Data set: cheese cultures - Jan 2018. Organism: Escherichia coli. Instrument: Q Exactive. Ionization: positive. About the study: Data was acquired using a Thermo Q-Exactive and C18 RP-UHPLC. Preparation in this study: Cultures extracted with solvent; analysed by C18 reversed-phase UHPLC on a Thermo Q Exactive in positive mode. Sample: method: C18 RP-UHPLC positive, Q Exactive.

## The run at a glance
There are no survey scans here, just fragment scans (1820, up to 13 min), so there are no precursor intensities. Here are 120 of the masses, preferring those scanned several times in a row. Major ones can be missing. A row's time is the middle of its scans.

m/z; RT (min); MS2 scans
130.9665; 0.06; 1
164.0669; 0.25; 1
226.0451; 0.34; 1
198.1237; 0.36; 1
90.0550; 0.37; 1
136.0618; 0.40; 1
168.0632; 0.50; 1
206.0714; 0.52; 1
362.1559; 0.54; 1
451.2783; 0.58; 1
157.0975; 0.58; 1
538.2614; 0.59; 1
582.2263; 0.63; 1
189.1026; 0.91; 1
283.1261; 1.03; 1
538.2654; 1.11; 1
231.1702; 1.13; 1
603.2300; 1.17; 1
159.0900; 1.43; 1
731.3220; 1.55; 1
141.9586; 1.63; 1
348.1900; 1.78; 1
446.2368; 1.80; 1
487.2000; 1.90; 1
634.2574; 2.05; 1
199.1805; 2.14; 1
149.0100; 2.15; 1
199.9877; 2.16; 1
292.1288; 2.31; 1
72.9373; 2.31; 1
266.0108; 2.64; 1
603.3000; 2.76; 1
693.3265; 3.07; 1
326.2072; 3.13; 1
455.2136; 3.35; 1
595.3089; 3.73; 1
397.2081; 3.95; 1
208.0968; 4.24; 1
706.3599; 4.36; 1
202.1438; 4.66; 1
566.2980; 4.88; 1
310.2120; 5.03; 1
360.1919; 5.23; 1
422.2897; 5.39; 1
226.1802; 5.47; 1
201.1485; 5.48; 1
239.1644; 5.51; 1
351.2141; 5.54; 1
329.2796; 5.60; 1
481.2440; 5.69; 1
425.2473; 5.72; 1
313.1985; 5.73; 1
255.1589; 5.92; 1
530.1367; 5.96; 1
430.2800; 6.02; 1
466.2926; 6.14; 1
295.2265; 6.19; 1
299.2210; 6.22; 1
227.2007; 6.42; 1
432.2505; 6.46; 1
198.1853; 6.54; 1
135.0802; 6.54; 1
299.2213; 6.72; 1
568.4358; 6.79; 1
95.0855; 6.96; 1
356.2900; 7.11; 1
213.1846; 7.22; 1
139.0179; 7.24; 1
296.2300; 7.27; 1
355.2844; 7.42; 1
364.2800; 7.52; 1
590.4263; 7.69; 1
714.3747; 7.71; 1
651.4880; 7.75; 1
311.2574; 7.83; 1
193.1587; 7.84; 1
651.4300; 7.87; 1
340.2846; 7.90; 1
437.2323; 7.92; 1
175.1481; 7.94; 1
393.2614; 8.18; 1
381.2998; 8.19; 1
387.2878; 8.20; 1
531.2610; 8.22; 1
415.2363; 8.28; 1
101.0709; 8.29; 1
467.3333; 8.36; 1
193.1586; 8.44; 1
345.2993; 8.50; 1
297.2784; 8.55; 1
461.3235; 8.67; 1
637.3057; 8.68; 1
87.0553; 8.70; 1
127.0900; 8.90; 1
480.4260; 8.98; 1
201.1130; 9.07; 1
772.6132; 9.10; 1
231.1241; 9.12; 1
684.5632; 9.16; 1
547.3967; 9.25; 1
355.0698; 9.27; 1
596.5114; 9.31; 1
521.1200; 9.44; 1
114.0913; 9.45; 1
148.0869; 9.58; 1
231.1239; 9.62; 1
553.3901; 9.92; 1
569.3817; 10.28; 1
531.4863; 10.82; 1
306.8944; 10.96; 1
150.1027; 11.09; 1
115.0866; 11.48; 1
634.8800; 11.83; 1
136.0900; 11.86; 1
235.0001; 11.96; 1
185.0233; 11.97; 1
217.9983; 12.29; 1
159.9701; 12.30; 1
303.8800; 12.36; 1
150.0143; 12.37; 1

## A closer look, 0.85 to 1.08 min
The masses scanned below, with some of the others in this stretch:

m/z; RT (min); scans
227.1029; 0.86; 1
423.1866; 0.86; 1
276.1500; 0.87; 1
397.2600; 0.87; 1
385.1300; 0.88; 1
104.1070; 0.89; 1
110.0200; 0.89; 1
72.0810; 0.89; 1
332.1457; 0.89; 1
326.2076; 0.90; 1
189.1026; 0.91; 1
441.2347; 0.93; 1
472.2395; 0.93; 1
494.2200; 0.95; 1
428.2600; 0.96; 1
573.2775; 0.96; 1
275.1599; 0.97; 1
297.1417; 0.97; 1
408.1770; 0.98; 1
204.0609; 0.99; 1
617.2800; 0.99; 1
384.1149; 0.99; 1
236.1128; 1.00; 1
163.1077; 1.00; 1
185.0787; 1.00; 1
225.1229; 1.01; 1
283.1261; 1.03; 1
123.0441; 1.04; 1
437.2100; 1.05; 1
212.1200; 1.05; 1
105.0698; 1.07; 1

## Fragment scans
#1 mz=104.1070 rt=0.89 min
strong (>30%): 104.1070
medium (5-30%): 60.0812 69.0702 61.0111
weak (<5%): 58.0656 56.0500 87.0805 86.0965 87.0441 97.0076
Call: The ion is C5H14NO+. May be an in-source fragment. (p = 0.99).
Annotated peaks: 56.0500 = C3H6N+; 58.0656 = C3H8N+; 60.0812 = C3H10N+; 69.0702 = C5H9+; 86.0965 = C5H12N+; 87.0805 = C5H11O+; 104.1070 = C5H14NO+ precursor

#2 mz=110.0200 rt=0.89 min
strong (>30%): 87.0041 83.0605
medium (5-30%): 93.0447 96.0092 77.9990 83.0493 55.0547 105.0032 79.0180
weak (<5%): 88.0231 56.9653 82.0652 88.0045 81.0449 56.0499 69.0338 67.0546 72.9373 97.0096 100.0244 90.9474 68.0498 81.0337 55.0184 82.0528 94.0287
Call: No annotation.

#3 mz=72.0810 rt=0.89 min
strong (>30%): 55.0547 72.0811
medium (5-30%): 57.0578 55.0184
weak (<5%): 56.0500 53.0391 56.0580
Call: Ion formula probably C4H10N+. May be an in-source fragment. (p = 0.87).
Annotated peaks: 55.0547 = C4H7+; 56.0500 = C3H6N+; 72.0811 = C4H10N+ precursor

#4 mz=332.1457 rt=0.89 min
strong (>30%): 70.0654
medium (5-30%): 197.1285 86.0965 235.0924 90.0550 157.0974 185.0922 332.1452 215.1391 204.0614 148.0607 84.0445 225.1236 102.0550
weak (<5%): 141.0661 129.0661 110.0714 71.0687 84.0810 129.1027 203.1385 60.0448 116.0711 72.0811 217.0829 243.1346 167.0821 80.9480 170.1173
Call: [M+H]+ of C13H21N3O7; a weak lead is Pro-Ser-Glu, O=C(O)CCC(NC(=O)C(CO)NC(=O)C1CCCN1)C(=O)O or something close to it. (p = 0.64).
Annotated peaks: 70.0654 = C4H8N+; 84.0445 = C4H6NO+; 86.0965 = C5H12N+; 90.0550 = C3H8NO2+; 102.0550 = C4H8NO2+; 148.0607 = C5H10NO4+; 157.0974 = C7H13N2O2+; 185.0922 = C8H13N2O3+; 197.1285 = C10H17N2O2+; 204.0614 = C6H10N3O5+; 215.1391 = C10H19N2O3+; 225.1236 = C11H17N2O3+; 235.0924 = C8H15N2O6+; 332.1452 = C13H22N3O7+ precursor

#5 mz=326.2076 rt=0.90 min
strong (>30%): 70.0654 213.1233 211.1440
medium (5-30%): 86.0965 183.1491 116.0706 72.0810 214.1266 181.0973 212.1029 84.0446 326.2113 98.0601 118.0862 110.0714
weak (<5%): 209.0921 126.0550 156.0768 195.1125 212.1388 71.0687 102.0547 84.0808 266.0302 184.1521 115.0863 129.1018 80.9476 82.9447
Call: [M+H]+ of C16H27N3O4; a weak lead is Ile-Pro-Pro, CCC(C)C(N)C(=O)N1CCCC1C(=O)N1CCCC1C(=O)O or something close to it. (p = 0.56). Likely class: Polypeptides.
Annotated peaks: 70.0654 = C4H8N+; 72.0810 = C4H10N+; 84.0446 = C4H6NO+; 86.0965 = C5H12N+; 98.0601 = C5H8NO+; 110.0714 = C5H8N3+; 116.0706 = C5H10NO2+; 118.0862 = C5H12NO2+; 126.0550 = C6H8NO2+; 156.0768 = C6H10N3O2+; 181.0973 = C9H13N2O2+; 183.1491 = C10H19N2O+; 209.0921 = C10H13N2O3+; 211.1440 = C11H19N2O2+; 212.1029 = C9H14N3O3+; 213.1233 = C10H17N2O3+; 326.2113 = C16H28N3O4+ precursor

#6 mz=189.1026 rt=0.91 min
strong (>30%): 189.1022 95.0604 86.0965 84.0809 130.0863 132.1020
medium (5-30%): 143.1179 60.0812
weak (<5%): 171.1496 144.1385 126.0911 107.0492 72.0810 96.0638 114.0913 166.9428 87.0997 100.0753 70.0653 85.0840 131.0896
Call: Likely formula C11H12N2O ([M+H]+, ion C11H13N2O+).

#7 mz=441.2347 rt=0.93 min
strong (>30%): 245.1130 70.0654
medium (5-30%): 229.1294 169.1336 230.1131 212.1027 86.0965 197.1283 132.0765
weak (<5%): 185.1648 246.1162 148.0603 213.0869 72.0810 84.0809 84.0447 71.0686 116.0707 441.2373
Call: Likely formula C20H32N4O7 ([M+H]+, ion C20H33N4O7+). (p = 0.95). Likely class: Polypeptides.
Annotated peaks: 70.0654 = C4H8N+; 86.0965 = C5H12N+; 132.0765 = C4H10N3O2+; 169.1336 = C9H17N2O+; 185.1648 = C10H21N2O+; 197.1283 = C10H17N2O2+; 212.1027 = C9H14N3O3+; 229.1294 = C9H17N4O3+; 230.1131 = C9H16N3O4+; 245.1130 = C10H17N2O5+; 441.2373 = C20H33N4O7+ precursor
Candidates for C20H32N4O7 [M+H]+, with the chance of each: CC(C)C(NC(=O)C1CCCN1)C(=O)N1CCCC1C(=O)NC(CCC(=O)O)C(=O)O (in silico) (0.16); CC(C)C(N)C(=O)N1CCCC1C(=O)N1CCCC1C(=O)NC(CCC(=O)O)C(=O)O (in silico) (0.03); something else (0.81)

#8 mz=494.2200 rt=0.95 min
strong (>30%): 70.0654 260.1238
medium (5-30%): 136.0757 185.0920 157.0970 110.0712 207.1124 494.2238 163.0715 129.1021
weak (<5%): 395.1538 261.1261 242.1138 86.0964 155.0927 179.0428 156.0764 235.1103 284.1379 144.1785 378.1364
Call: By mass alone: 157.0970 C7H13N2O2+, 136.0757 C8H10NO+, 129.1021 C6H13N2O+, 110.0712 C5H8N3+, 70.0654 C4H8N+. Commonly read as 136.0757 (tyrosine immonium), 70.0654 (proline immonium), though other structures fit.

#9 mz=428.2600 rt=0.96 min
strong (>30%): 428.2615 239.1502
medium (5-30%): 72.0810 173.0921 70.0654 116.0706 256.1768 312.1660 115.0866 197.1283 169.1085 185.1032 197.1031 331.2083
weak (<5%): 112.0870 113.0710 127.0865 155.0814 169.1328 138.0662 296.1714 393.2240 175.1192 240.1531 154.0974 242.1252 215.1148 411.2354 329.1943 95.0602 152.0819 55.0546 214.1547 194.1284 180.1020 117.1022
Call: Likely formula C18H33N7O5 ([M+H]+, ion C18H34N7O5+). (p = 1.00). Likely class: Polypeptides.
Annotated peaks: 70.0654 = C4H8N+; 72.0810 = C4H10N+; 95.0602 = C5H7N2+; 112.0870 = C5H10N3+; 113.0710 = C5H9N2O+; 115.0866 = C5H11N2O+; 116.0706 = C5H10NO2+; 127.0865 = C6H11N2O+; 138.0662 = C6H8N3O+; 152.0819 = C7H10N3O+; 154.0974 = C7H12N3O+; 155.0814 = C7H11N2O2+; 169.1085 = C7H13N4O+; 169.1328 = C9H17N2O+; 173.0921 = C7H13N2O3+; 175.1192 = C6H15N4O2+; 185.1032 = C7H13N4O2+; 197.1031 = C8H13N4O2+; 197.1283 = C10H17N2O2+; 239.1502 = C11H19N4O2+; 242.1252 = C9H16N5O3+; 256.1768 = C11H22N5O2+; 296.1714 = C13H22N5O3+; 312.1660 = C13H22N5O4+; 331.2083 = C13H27N6O4+; 393.2240 = C18H29N6O4+; 411.2354 = C18H31N6O5+; 428.2615 = C18H34N7O5+ precursor
Candidates for C18H33N7O5 [M+H]+, with the chance of each: CC(C)C(N)C(=O)NC(CCCNC(=N)N)C(=O)NCC(=O)N1CCCC1C(=O)O (in silico) (0.17); something else (0.83)

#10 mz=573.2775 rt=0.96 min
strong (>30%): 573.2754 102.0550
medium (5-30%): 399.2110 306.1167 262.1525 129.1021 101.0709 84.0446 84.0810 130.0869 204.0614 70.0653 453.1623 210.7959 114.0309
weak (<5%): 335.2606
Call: By mass alone: 130.0869 C6H12NO2+, 129.1021 C6H13N2O+, 102.0550 C4H8NO2+, 101.0709 C4H9N2O+, 84.0810 C5H10N+, 84.0446 C4H6NO+, 70.0653 C4H8N+. Commonly read as 84.0810 (lysine or pipecolate immonium), 84.0446 (glutamate or glutamine fragment), 70.0653 (proline immonium), though other structures fit.

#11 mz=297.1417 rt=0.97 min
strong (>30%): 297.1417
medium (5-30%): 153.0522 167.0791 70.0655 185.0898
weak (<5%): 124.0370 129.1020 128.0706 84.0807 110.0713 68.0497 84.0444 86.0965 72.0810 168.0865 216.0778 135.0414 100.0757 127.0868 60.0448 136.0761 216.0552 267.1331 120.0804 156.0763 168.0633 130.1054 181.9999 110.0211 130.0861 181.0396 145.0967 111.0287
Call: Likely formula C12H22N2O5 ([M+Na]+, ion C12H22N2NaO5+). (p = 0.74).
Annotated peaks: 60.0448 = C2H6NO+; 68.0497 = C4H6N+; 70.0655 = C4H8N+; 72.0810 = C4H10N+; 84.0444 = C4H6NO+; 84.0807 = C5H10N+; 86.0965 = C5H12N+; 100.0757 = C5H10NO+; 124.0370 = C4H7NNaO2+; 127.0868 = C6H11N2O+; 128.0706 = C6H10NO2+; 129.1020 = C6H13N2O+; 135.0414 = C6H8NaO2+; 136.0761 = C8H10NO+; 153.0522 = C6H10NaO3+; 167.0791 = C6H12N2NaO2+; 168.0865 = C5H14NO5+; 185.0898 = C6H14N2NaO3+; 297.1417 = C12H22N2NaO5+ precursor
Candidates for C12H22N2O5 [M+Na]+, with the chance of each: COC(=O)C(N)CCCN(O)C(=O)C=C(C)CCO (in silico) (0.17); something else (0.83)

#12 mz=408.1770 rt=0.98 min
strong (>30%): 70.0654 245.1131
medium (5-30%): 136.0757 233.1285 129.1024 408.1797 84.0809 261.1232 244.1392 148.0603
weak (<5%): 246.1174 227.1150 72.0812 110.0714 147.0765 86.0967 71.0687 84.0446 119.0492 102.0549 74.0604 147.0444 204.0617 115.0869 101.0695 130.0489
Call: [M+H]+ of C19H25N3O7; a weak lead is Tyr-Pro-Glu, NC(Cc1ccc(O)cc1)C(=O)N1CCCC1C(=O)NC(CCC(=O)O)C(=O)O or something close to it. (p = 0.64). Likely class: Polypeptides.
Annotated peaks: 70.0654 = C4H8N+; 84.0809 = C5H10N+; 129.1024 = C6H13N2O+; 136.0757 = C8H10NO+; 148.0603 = C5H10NO4+; 233.1285 = C13H17N2O2+; 245.1131 = C10H17N2O5+; 261.1232 = C14H17N2O3+; 408.1797 = C19H26N3O7+ precursor

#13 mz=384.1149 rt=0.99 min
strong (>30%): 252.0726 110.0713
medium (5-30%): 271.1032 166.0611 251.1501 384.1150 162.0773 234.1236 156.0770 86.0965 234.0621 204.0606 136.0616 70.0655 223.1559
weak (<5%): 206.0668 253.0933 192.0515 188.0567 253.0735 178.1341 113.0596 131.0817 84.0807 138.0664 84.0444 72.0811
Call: [M+H]+ of C14H17N5O8, probably S-N6-succinyladenosine, O=C(O)CC(Nc1ncnc2c1ncn2C1OC(CO)C(O)C1O)C(=O)O. (p = 0.89). Likely class: Purine nucleosides.
Annotated peaks: 70.0655 = C4H8N+; 86.0965 = C5H12N+; 110.0713 = C5H8N3+; 136.0616 = C5H6N5+ protonated adenine; 156.0770 = C6H10N3O2+; 162.0773 = C7H8N5+; 166.0611 = C7H8N3O2+; 192.0515 = C7H6N5O2+; 204.0606 = C6H10N3O5+; 234.0621 = C9H8N5O3+; 234.1236 = C12H16N3O2+; 252.0726 = C9H10N5O4+ from *n1cnc2c(NC(CC(=O)O)C(=O)O)ncnc21; 253.0933 = C10H13N4O4+ from *c1ncnc2c1ncn2C1OC(CO)C(O)C1O; 271.1032 = C10H15N4O5+; 384.1150 = C14H18N5O8+ precursor
Candidates for C14H17N5O8 [M+H]+, with the chance of each: S-N6-succinyladenosine, O=C(O)CC(Nc1ncnc2c1ncn2C1OC(CO)C(O)C1O)C(=O)O (0.89); something else (0.11)

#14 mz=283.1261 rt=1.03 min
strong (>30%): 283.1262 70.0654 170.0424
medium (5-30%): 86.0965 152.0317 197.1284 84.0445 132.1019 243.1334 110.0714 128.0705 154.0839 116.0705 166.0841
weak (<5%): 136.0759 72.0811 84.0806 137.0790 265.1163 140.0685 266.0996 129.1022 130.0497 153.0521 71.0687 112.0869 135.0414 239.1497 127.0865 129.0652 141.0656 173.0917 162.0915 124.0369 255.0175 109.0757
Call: Likely formula C11H20N2O5 ([M+Na]+, ion C11H20N2NaO5+). (p = 0.97).
Annotated peaks: 70.0654 = C4H8N+; 72.0811 = C4H10N+; 84.0445 = C4H6NO+; 84.0806 = C5H10N+; 86.0965 = C5H12N+; 116.0705 = C5H10NO2+; 128.0705 = C6H10NO2+; 129.1022 = C6H13N2O+; 130.0497 = C5H8NO3+; 132.1019 = C6H14NO2+; 136.0759 = C8H10NO+; 140.0685 = C5H11NNaO2+; 152.0317 = C5H7NNaO3+; 153.0521 = C6H10NaO3+; 154.0839 = C6H13NNaO2+; 166.0841 = C7H13NNaO2+; 170.0424 = C5H9NNaO4+; 197.1284 = C10H17N2O2+; 243.1334 = C11H19N2O4+; 265.1163 = C11H18N2NaO4+; 266.0996 = C11H17NNaO5+; 283.1262 = C11H20N2NaO5+ precursor

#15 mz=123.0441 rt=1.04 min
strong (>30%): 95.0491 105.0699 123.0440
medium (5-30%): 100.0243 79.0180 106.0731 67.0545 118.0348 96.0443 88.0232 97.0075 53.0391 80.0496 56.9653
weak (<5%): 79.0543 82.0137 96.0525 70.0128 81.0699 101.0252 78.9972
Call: Ion formula probably C7H7O2+. (p = 0.77).
Annotated peaks: 53.0391 = C4H5+; 67.0545 = C5H7+; 79.0180 = C5H3O+; 79.0543 = C6H7+; 95.0491 = C6H7O+; 123.0440 = C7H7O2+ precursor

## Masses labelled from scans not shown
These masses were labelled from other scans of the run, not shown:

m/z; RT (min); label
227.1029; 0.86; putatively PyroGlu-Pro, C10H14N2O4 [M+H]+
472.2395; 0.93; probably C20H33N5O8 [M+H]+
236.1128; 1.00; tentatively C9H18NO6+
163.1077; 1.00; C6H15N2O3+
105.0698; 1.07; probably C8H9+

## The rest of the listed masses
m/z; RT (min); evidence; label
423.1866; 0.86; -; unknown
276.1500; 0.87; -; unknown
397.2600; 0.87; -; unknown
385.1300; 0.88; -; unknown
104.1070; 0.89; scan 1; C5H14NO+
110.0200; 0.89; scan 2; unknown
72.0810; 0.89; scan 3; tentatively C4H10N+
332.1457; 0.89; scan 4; tentatively Pro-Ser-Glu or an isomer, C13H21N3O7 [M+H]+
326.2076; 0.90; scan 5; tentatively Ile-Pro-Pro or an isomer, C16H27N3O4 [M+H]+
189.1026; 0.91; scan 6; probably C11H12N2O [M+H]+
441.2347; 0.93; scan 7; probably C20H32N4O7 [M+H]+
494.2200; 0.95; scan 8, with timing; probably [M+Na]+ of the molecule that gives 472.2395 (C20H33N5O8)
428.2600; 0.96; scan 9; probably C18H33N7O5 [M+H]+
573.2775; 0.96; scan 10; unknown
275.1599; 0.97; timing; probably [M+H]+ of the molecule that gives 297.1417 (C12H22N2O5)
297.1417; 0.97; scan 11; probably C12H22N2O5 [M+Na]+
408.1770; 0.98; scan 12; tentatively Tyr-Pro-Glu or an isomer, C19H25N3O7 [M+H]+
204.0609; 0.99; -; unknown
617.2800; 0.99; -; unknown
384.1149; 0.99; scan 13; likely S-N6-succinyladenosine, C14H17N5O8 [M+H]+
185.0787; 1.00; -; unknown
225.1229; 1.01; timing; probably [M+H-2H2O]+ of the molecule that gives 283.1261 (C11H20N2O5)
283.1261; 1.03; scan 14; probably C11H20N2O5 [M+Na]+
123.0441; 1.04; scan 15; tentatively C7H7O2+
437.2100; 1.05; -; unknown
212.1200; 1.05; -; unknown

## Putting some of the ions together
- At 0.93 min, 2 masses probably come from one molecule, C20H33N5O8: 472.2395 [M+H]+ and 494.2200 [M+Na]+.
- At 0.97 min, 2 masses probably come from one molecule, C12H22N2O5: 297.1417 [M+Na]+ and 275.1599 [M+H]+.
- At 1.03 min, 2 masses probably come from one molecule, C11H20N2O5: 283.1261 [M+Na]+ and 225.1229 [M+H-2H2O]+.